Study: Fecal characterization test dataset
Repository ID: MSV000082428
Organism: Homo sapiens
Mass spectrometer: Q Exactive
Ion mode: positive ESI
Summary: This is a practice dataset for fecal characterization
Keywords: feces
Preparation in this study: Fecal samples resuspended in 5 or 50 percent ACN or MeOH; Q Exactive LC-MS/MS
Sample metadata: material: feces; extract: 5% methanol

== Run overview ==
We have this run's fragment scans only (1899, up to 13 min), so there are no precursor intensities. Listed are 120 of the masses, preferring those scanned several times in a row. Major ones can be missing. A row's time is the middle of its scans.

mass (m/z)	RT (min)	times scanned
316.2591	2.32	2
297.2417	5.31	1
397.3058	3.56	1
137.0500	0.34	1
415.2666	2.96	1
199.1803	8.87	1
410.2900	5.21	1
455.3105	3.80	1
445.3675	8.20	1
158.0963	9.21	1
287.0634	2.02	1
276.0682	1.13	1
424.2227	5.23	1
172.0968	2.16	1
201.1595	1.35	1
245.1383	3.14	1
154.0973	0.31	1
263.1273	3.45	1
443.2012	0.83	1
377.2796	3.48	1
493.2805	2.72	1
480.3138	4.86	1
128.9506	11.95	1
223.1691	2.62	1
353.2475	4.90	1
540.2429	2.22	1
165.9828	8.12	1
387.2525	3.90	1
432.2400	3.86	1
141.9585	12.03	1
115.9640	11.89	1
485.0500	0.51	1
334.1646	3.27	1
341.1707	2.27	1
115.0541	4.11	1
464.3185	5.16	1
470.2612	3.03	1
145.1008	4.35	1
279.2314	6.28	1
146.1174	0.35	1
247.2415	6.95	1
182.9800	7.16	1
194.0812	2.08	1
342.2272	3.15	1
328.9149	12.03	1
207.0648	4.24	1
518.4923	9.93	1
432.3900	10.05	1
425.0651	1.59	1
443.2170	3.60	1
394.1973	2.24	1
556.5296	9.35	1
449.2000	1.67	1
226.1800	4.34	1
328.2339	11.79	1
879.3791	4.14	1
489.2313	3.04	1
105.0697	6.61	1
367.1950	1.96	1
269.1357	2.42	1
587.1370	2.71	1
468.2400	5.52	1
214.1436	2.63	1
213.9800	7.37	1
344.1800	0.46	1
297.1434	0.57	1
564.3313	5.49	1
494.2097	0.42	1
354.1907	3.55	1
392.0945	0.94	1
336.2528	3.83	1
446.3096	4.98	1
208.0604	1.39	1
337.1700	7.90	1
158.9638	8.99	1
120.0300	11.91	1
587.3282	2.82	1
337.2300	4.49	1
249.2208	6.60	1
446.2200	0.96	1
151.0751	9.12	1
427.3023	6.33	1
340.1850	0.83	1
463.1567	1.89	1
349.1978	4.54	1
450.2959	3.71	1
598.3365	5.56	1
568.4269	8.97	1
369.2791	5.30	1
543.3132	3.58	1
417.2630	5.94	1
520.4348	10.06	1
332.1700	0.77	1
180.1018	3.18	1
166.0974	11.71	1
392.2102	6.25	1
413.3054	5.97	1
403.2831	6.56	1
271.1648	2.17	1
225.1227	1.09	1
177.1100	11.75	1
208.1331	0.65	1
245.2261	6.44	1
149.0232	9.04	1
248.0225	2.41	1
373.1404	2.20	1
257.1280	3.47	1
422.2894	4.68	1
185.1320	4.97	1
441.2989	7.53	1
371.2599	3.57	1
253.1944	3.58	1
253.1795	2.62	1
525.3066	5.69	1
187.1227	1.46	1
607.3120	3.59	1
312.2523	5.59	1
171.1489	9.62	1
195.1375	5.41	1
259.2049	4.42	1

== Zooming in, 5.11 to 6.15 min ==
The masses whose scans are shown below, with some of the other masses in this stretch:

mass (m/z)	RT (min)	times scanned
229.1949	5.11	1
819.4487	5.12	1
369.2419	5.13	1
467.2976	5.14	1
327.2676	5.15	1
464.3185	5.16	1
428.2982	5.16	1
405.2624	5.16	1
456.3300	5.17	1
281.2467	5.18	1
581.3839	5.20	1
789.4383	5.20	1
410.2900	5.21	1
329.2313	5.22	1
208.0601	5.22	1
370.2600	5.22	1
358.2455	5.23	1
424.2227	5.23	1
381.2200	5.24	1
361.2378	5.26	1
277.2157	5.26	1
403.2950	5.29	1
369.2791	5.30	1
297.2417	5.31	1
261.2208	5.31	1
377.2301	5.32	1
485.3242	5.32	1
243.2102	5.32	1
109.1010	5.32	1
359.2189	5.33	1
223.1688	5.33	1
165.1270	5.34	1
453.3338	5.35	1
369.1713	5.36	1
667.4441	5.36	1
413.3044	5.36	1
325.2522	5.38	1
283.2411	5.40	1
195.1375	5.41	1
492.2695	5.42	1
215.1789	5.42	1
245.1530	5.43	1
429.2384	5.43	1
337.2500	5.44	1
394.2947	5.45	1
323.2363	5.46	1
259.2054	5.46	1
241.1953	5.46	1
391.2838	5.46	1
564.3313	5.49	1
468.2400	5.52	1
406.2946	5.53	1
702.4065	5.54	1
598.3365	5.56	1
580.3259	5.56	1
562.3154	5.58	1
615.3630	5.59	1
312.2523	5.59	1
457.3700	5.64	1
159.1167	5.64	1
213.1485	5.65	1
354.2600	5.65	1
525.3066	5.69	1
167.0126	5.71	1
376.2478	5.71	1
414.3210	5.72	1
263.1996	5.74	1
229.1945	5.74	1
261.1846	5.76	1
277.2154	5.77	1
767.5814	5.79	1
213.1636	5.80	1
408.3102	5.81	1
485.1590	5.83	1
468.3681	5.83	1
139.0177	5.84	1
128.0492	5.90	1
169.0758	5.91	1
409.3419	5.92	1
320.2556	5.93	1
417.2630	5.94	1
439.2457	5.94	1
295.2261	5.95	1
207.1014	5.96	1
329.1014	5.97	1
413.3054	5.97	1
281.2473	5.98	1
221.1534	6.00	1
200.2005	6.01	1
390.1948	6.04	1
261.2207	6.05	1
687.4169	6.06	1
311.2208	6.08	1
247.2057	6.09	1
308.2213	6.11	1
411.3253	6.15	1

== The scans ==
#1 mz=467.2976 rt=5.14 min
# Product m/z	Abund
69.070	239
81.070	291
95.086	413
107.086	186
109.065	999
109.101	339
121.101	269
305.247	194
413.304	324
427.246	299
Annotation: By mass alone: 121.101 C9H13+, 109.101 C8H13+, 109.065 C7H9O+, 107.086 C8H11+, 95.086 C7H11+, 81.070 C6H9+, 69.070 C5H9+. Formula candidates: C30H43O2S+, score 0.33; C24H44NaO7+, score 0.17.

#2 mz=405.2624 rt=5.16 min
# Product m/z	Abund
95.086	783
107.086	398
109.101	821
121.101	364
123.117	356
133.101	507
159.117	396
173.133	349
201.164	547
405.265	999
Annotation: The ion is C24H37O5+. This scan alone may not settle the call.
Fragment ions:
  95.086 C7H11+
  107.086 C8H11+
  109.101 C8H13+
  121.101 C9H13+
  123.117 C9H15+
  133.101 C10H13+
  159.117 C12H15+
  173.133 C13H17+
  201.164 C15H21+
  405.265 precursor

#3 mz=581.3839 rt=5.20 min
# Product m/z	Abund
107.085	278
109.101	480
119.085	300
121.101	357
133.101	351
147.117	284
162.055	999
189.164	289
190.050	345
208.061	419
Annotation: Ion formula probably C36H53O6+. This scan alone may not settle the call.
Fragment ions:
  107.085 C8H11+
  109.101 C8H13+
  119.085 C9H11+
  121.101 C9H13+
  133.101 C10H13+
  147.117 C11H15+
  189.164 C14H21+

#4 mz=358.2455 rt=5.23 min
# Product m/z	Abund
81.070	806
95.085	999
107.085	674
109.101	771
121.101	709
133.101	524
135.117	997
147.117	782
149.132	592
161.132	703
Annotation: By mass alone: 161.132 C12H17+, 149.132 C11H17+, 147.117 C11H15+, 135.117 C10H15+, 133.101 C10H13+, 121.101 C9H13+, 109.101 C8H13+, 107.085 C8H11+, 95.085 C7H11+, 81.070 C6H9+.

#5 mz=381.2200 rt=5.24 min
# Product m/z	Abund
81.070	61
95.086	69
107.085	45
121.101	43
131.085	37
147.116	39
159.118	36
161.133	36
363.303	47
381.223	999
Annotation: Ion formula probably C20H33N2O3S+.
Fragment ions:
  81.070 C6H9+
  95.086 C7H11+
  107.085 C8H11+
  121.101 C9H13+
  131.085 C10H11+
  147.116 C11H15+
  159.118 C12H15+
  161.133 C12H17+
  381.223 precursor

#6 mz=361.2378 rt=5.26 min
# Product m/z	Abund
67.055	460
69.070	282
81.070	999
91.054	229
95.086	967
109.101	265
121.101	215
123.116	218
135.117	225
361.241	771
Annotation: Ion formula probably C22H33O4+. Another ion of the same compound would help confirm this.
Fragment ions:
  67.055 C5H7+
  69.070 C5H9+
  81.070 C6H9+
  91.054 C7H7+
  95.086 C7H11+
  109.101 C8H13+
  121.101 C9H13+
  123.116 C9H15+
  135.117 C10H15+
  361.241 precursor

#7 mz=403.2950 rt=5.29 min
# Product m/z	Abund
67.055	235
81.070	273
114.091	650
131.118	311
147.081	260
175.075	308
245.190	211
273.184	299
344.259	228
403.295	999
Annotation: Ion formula probably C24H39N2O3+.
Fragment ions:
  67.055 C5H7+
  81.070 C6H9+
  114.091 C6H12NO+
  131.118 C6H15N2O+
  147.081 C10H11O+
  175.075 C11H11O2+
  245.190 C17H25O+ (C7H14N2O2 lost)
  273.184 C18H25O2+ (C6H14N2O lost)
  344.259 C22H34NO2+ (C2H5NO lost)
  403.295 precursor

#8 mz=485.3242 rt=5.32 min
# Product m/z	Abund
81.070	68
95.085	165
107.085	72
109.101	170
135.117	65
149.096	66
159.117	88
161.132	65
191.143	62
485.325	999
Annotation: Ion formula probably C30H45O5+.
Fragment ions:
  81.070 C6H9+
  95.085 C7H11+
  107.085 C8H11+
  109.101 C8H13+
  135.117 C10H15+
  149.096 C10H13O+
  159.117 C12H15+
  161.132 C12H17+
  191.143 C13H19O+
  485.325 precursor

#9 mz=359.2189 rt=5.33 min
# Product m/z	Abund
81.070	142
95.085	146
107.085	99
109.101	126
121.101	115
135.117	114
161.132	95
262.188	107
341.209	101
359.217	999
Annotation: Ion formula probably C20H32NaO4+. Another ion of the same compound would help confirm this.
Fragment ions:
  81.070 C6H9+
  95.085 C7H11+
  107.085 C8H11+
  109.101 C8H13+
  121.101 C9H13+
  135.117 C10H15+
  161.132 C12H17+ (C8H15NaO4 lost)
  341.209 C20H30NaO3+ (H2O lost)
  359.217 precursor

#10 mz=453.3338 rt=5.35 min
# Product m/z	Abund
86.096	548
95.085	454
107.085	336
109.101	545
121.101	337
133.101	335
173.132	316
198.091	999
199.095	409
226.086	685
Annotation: By mass alone: 173.132 C13H17+, 133.101 C10H13+, 121.101 C9H13+, 109.101 C8H13+, 107.085 C8H11+, 95.085 C7H11+, 86.096 C5H12N+. Commonly read as 86.096 (leucine or isoleucine immonium), though other structures fit.

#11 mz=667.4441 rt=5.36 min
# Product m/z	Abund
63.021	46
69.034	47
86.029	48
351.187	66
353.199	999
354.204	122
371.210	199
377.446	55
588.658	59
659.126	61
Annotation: Formula candidates: C36H64N2O7P+, score 0.14.

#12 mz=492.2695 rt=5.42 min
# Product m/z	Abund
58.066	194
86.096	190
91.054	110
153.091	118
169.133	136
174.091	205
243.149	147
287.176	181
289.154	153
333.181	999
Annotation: Ion formula probably C25H38N3O7+.
Fragment ions:
  58.066 C3H8N+
  86.096 C5H12N+
  91.054 C7H7+
  153.091 C9H13O2+
  169.133 C9H17N2O+
  174.091 C11H12NO+
  243.149 C15H19N2O+
  287.176 C17H23N2O2+
  289.154 C16H21N2O3+
  333.181 C18H25N2O4+ (C7H13NO3 lost)

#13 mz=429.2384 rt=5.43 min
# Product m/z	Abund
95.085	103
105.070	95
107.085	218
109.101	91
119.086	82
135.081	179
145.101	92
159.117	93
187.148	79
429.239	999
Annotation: By mass alone: 159.117 C12H15+, 145.101 C11H13+, 135.081 C9H11O+, 119.086 C9H11+, 109.101 C8H13+, 107.085 C8H11+, 105.070 C8H9+, 95.085 C7H11+. Formula candidates: C24H33N2O5+, score 0.31; C22H38O6P+, score 0.16.

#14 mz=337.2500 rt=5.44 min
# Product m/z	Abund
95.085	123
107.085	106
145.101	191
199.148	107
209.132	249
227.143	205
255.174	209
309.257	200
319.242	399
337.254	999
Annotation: By mass alone: 145.101 C11H13+, 107.085 C8H11+, 95.085 C7H11+.

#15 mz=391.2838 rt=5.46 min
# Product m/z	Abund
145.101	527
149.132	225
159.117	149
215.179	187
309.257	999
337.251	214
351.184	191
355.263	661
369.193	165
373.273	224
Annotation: Level 2: 12-Ketolithocholic acid | C24H38O4 | [M+H]+ | CC(CCC(=O)O)C1CCC2C3CCC4CC(O)CCC4(C)C3CC(=O)C12C.
Fragment ions:
  145.101 C11H13+
  149.132 C11H17+
  159.117 C12H15+
  215.179 C16H23+ (C8H16O4 lost)
  309.257 C23H33+
  337.251 C24H33O+ (3 H2O lost)
  355.263 C24H35O2+ (2 H2O lost)
  373.273 C24H37O3+ (H2O lost)

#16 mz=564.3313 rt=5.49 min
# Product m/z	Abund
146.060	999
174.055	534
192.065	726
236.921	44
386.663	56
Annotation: Likely formula C34H45NO6 ([M+H]+, ion C34H46NO6+). Likely class: Steroids and steroid derivatives. This scan alone may not settle the call.
Fragment ions:
  146.060 C9H8NO+
  174.055 C10H8NO2+
  192.065 C10H10NO3+
Chance of each structure for C34H45NO6 [M+H]+:
  CC(CCC(=O)O)C1CCC2C3C(=O)CC4CC(OC(=O)CC5C(=O)Nc6ccccc65)CCC4(C)C3CCC12C (in silico), p=12%
  CC(CCC(=O)O)C1CCC2C3CCC4CC(OC(=O)CC5C(=O)Nc6ccccc65)CCC4(C)C3CC(=O)C12C (in silico), p=4%
  none of these, p=84%

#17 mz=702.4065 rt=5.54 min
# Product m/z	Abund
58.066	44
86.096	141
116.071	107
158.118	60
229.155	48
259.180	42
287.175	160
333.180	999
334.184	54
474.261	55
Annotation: Likely formula C36H55N5O9 ([M+H]+, ion C36H56N5O9+). This scan alone may not settle the call.
Fragment ions:
  58.066 C3H8N+
  86.096 C5H12N+
  116.071 C5H10NO2+
  158.118 C8H16NO2+
  229.155 C11H21N2O3+
  259.180 C16H23N2O+
  287.175 C17H23N2O2+
  333.180 C18H25N2O4+
  474.261 C25H36N3O6+

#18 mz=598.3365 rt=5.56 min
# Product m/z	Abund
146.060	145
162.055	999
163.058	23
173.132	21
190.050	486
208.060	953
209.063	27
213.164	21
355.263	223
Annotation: Formula candidates: C34H48NO8+, score 0.85. Assuming C34H48NO8+: assigned ions: 355.263 C24H35O2+, 208.060 C10H10NO4+, 190.050 C10H8NO3+, 162.055 C9H8NO2+, 146.060 C9H8NO+.

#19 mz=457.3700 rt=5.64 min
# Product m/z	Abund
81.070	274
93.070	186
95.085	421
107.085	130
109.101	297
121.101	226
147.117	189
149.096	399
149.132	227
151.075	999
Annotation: Formula candidates: C27H53O3S+, score 0.50. If right, neutral C27H52O3S, [M+H]+. Assuming C27H53O3S+: assigned product ions: 151.075 C9H11O2+, 149.132 C11H17+, 149.096 C10H13O+, 147.117 C11H15+, 121.101 C9H13+, 109.101 C8H13+, 107.085 C8H11+, 95.085 C7H11+, 93.070 C7H9+, 81.070 C6H9+.

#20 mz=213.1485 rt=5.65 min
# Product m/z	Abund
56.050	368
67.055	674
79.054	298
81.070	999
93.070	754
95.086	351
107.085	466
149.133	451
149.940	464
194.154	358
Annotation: Neutral losses: CH2O2 + H2O to 149.133. By mass alone: 149.133 C11H17+, 107.085 C8H11+, 95.086 C7H11+, 93.070 C7H9+, 81.070 C6H9+, 79.054 C6H7+, 67.055 C5H7+.

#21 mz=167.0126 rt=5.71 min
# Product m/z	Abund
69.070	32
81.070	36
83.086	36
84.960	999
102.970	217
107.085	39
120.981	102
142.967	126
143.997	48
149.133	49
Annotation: Likely inorganic or metal-containing ion.

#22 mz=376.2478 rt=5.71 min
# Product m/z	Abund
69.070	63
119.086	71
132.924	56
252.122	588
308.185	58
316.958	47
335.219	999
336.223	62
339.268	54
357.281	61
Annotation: The ion is C22H34NO4+. This scan alone may not settle the call.

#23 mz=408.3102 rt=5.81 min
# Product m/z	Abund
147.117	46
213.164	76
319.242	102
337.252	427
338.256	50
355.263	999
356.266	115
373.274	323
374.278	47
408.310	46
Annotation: [M+NH4]+ of C24H38O4; a weak lead is 7alpha-hydroxy-3-oxo-5beta-cholan-24-oate, CC(CCC(=O)O)C1CCC2C3C(O)CC4CC(=O)CCC4(C)C3CCC12C or something close to it.
Fragment ions:
  147.117 C11H15+
  213.164 C16H21+
  319.242 C24H31+
  337.252 C24H33O+
  355.263 C24H35O2+ (2 H2O + NH3 lost)
  373.274 C24H37O3+ (H2O + NH3 lost)
  408.310 precursor

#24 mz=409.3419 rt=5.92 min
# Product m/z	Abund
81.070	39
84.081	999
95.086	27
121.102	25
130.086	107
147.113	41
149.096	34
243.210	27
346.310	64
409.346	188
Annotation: Likely formula C24H44N2O3 ([M+H]+, ion C24H45N2O3+). Likely class: Carboxylic acids and derivatives.
Fragment ions:
  84.081 C5H10N+
  130.086 C6H12NO2+
  147.113 C6H15N2O2+
  346.310 C23H40NO+ (CH5NO2 lost)
  409.346 precursor

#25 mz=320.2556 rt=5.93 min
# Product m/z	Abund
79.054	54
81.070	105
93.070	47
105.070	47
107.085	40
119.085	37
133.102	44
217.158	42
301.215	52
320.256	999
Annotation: The ion is C18H35NNaO2+. Another ion of the same compound would help confirm this.
Fragment ions:
  79.054 C6H7+
  81.070 C6H9+
  93.070 C7H9+
  105.070 C8H9+
  107.085 C8H11+
  119.085 C9H11+
  133.102 C10H13+
  320.256 precursor

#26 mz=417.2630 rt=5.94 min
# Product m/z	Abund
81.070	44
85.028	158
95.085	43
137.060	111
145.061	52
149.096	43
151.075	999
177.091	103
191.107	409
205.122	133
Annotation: The ion is C25H37O5+.
Fragment ions:
  81.070 C6H9+
  85.028 C4H5O2+
  95.085 C7H11+
  137.060 C8H9O2+
  149.096 C10H13O+
  151.075 C9H11O2+
  177.091 C11H13O2+
  191.107 C12H15O2+
  205.122 C13H17O2+

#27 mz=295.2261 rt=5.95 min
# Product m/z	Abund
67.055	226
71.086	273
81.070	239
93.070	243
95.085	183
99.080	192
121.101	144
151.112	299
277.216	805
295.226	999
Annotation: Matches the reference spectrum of FA 18:3;O: C18H30O3, ion [M+H]+. Belongs to fatty acid.
Fragment ions:
  67.055 C5H7+
  71.086 C5H11+
  81.070 C6H9+
  93.070 C7H9+
  95.085 C7H11+
  99.080 C6H11O+ (C12H20O2 lost)
  121.101 C9H13+ (C9H18O3 lost)
  151.112 C10H15O+ (C8H16O2 lost)
  277.216 C18H29O2+ (H2O lost)
  295.226 precursor

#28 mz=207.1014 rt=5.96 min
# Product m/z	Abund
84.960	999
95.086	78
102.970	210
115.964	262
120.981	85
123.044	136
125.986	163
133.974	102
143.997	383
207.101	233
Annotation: The ion is C12H15O3+. Much of the strong signal is not assigned to this ion.

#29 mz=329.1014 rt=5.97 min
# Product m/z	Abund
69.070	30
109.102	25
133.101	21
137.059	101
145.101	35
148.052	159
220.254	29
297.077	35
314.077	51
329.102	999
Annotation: Likely formula C18H16O6 ([M+H]+, ion C18H17O6+).
Fragment ions:
  69.070 C5H9+
  133.101 C10H13+ (C8H4O6 lost)
  137.059 C8H9O2+ (C10H8O4 lost)
  145.101 C11H13+ (C7H4O6 lost)
  148.052 C9H8O2+•
  297.077 C17H13O5+ (CH4O lost)
  314.077 C17H14O6+•
  329.102 precursor

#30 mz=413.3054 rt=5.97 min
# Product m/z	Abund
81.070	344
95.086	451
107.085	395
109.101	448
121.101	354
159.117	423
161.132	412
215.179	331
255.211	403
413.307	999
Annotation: The ion is C27H41O3+.
Fragment ions:
  81.070 C6H9+
  95.086 C7H11+
  107.085 C8H11+
  109.101 C8H13+
  121.101 C9H13+
  159.117 C12H15+
  161.132 C12H17+
  215.179 C16H23+ (C11H18O3 lost)
  255.211 C19H27+ (C8H14O3 lost)
  413.307 precursor

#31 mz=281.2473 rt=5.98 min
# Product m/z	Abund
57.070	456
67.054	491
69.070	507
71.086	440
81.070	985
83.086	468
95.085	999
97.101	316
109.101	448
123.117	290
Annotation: The ion is C18H33O2+.
Fragment ions:
  57.070 C4H9+
  67.054 C5H7+
  69.070 C5H9+
  71.086 C5H11+
  81.070 C6H9+
  83.086 C6H11+ (C12H22O2 lost)
  95.085 C7H11+ (C11H22O2 lost)
  97.101 C7H13+ (C11H20O2 lost)
  109.101 C8H13+ (C10H20O2 lost)
  123.117 C9H15+ (C9H18O2 lost)

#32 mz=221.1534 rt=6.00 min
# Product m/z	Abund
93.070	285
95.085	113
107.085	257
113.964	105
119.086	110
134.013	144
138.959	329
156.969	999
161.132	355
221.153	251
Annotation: Likely formula C14H20O2 ([M+H]+, ion C14H21O2+). Much of the strong signal is not assigned to this ion.

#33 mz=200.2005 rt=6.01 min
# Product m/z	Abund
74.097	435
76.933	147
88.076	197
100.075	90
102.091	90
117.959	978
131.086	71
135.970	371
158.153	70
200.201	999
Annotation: Likely formula C12H25NO ([M+H]+, ion C12H26NO+).

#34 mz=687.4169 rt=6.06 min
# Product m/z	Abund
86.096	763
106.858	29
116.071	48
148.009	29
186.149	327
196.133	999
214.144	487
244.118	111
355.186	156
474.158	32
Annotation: Likely formula C33H55N3O11 ([M+NH4]+, ion C33H59N4O11+).
Fragment ions:
  86.096 C5H12N+
  116.071 C5H10NO2+
  186.149 C10H20NO2+
  196.133 C11H18NO2+
  214.144 C11H20NO3+
  244.118 C11H18NO5+
  355.186 C17H27N2O6+
Chance of each structure for C33H55N3O11 [M+NH4]+:
  CC(C)C1OC(=O)C(C(C)C)N(C)C(=O)C(C(C)C)OC(=O)C(C(C)C(=O)O)N(C)C(=O)C(C(C)C)OC(=O)C(C(C)C)N(C)C1=O (in silico), p=20%
  CC(C)C1OC(=O)C(C(C)C)N(C)C(=O)C(C(C)C)OC(=O)C(C(C)C)N(C)C(=O)C(C(C)C(=O)O)OC(=O)C(C(C)C)N(C)C1=O (in silico), p=3%
  none of these, p=77%

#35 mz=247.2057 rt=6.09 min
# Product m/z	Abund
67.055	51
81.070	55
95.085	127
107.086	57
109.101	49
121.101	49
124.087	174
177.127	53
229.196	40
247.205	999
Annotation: The ion is C17H27O+.
Fragment ions:
  67.055 C5H7+ (C12H20O lost)
  81.070 C6H9+ (C11H18O lost)
  95.085 C7H11+ (C10H16O lost)
  107.086 C8H11+ (C9H16O lost)
  109.101 C8H13+ (C9H14O lost)
  121.101 C9H13+ (C8H14O lost)
  177.127 C12H17O+ (C5H10 lost)
  229.196 C17H25+ (H2O lost)
  247.205 precursor

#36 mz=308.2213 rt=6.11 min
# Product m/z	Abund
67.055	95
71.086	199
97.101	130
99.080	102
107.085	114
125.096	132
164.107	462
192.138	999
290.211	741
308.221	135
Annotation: Likely formula C18H29NO3 ([M+H]+, ion C18H30NO3+).
Fragment ions:
  67.055 C5H7+
  71.086 C5H11+
  97.101 C7H13+
  99.080 C6H11O+
  107.085 C8H11+
  125.096 C8H13O+ (C10H17NO2 lost)
  164.107 C10H14NO+ (C8H16O2 lost)
  192.138 C12H18NO+ (C6H12O2 lost)
  290.211 C18H28NO2+ (H2O lost)
  308.221 precursor

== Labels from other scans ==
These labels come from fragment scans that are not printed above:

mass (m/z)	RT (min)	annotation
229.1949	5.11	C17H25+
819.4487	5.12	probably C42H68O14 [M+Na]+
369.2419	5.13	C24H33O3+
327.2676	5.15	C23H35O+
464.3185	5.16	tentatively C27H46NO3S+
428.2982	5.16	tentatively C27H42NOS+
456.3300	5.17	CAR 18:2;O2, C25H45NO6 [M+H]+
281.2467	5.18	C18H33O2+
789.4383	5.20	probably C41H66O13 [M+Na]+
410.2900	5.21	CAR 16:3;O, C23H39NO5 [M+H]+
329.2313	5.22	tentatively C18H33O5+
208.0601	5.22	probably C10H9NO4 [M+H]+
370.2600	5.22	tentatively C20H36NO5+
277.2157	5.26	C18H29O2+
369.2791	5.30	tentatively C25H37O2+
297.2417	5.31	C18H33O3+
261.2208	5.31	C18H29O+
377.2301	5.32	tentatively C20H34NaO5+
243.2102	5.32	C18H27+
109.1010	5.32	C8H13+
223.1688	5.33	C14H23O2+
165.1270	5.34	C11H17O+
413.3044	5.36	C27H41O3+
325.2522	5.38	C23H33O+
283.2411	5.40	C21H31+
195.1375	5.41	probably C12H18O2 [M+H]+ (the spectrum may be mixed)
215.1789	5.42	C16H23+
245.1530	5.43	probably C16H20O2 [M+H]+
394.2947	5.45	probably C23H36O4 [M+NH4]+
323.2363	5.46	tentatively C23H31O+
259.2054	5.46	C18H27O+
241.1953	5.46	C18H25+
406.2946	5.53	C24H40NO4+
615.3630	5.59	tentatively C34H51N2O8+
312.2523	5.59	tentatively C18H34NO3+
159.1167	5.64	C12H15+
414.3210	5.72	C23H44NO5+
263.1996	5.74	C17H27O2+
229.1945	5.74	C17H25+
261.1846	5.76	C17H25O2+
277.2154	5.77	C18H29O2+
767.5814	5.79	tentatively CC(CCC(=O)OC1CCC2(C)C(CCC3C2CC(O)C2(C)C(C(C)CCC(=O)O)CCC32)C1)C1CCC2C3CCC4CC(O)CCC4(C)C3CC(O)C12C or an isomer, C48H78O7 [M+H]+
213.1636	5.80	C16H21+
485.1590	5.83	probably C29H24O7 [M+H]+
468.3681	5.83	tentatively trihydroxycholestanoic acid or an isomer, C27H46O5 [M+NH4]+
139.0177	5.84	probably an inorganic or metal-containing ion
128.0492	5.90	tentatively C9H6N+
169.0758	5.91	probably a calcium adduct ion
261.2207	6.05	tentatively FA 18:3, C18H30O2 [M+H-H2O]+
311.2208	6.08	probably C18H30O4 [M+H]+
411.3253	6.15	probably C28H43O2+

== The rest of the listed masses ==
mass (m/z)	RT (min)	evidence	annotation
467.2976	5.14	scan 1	not assigned
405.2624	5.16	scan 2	probably C24H37O5+
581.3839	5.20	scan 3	tentatively C36H53O6+
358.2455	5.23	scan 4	not assigned
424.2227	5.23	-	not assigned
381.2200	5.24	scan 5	tentatively C20H33N2O3S+
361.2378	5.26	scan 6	tentatively C22H33O4+
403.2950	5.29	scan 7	tentatively C24H39N2O3+
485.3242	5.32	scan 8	tentatively C30H45O5+
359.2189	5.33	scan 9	tentatively C20H32NaO4+
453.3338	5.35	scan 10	not assigned
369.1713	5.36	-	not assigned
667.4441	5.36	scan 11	not assigned
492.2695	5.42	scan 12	tentatively C25H38N3O7+
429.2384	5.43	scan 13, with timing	probably [M+K]+ of the molecule that gives 391.2838 (putatively 12-Ketolithocholic acid)
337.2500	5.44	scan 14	not assigned
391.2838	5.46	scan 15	putatively 12-Ketolithocholic acid, C24H38O4 [M+H]+
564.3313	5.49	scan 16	probably C34H45NO6 [M+H]+
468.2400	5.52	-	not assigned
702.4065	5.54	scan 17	probably C36H55N5O9 [M+H]+
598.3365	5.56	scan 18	not assigned
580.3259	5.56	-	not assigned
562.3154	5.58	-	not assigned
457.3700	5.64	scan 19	not assigned
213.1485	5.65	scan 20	not assigned
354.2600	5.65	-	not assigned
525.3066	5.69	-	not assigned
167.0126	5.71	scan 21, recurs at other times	probably an inorganic or metal-containing ion (perhaps background, or a peak's tail)
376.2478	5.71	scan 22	probably C22H34NO4+
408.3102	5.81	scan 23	tentatively 7alpha-hydroxy-3-oxo-5beta-cholan-24-oate or an isomer, C24H38O4 [M+NH4]+
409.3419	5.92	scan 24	probably C24H44N2O3 [M+H]+
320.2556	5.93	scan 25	probably C18H35NNaO2+
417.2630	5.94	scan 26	C25H37O5+
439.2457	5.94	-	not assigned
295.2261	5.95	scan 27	putatively FA 18:3;O, C18H30O3 [M+H]+
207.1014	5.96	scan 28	probably C12H15O3+ (the spectrum may be mixed)
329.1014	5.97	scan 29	probably C18H16O6 [M+H]+
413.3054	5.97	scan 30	C27H41O3+
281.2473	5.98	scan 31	C18H33O2+
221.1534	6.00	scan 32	probably C14H20O2 [M+H]+ (the spectrum may be mixed)
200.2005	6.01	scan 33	probably C12H25NO [M+H]+
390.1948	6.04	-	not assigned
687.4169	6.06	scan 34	probably C33H55N3O11 [M+NH4]+
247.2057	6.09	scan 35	C17H27O+
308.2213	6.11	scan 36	probably C18H29NO3 [M+H]+

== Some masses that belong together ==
- At 5.46 min, 2 masses probably come from one molecule, putatively 12-Ketolithocholic acid (C24H38O4): 391.2838 [M+H]+ and 429.2384 [M+K]+.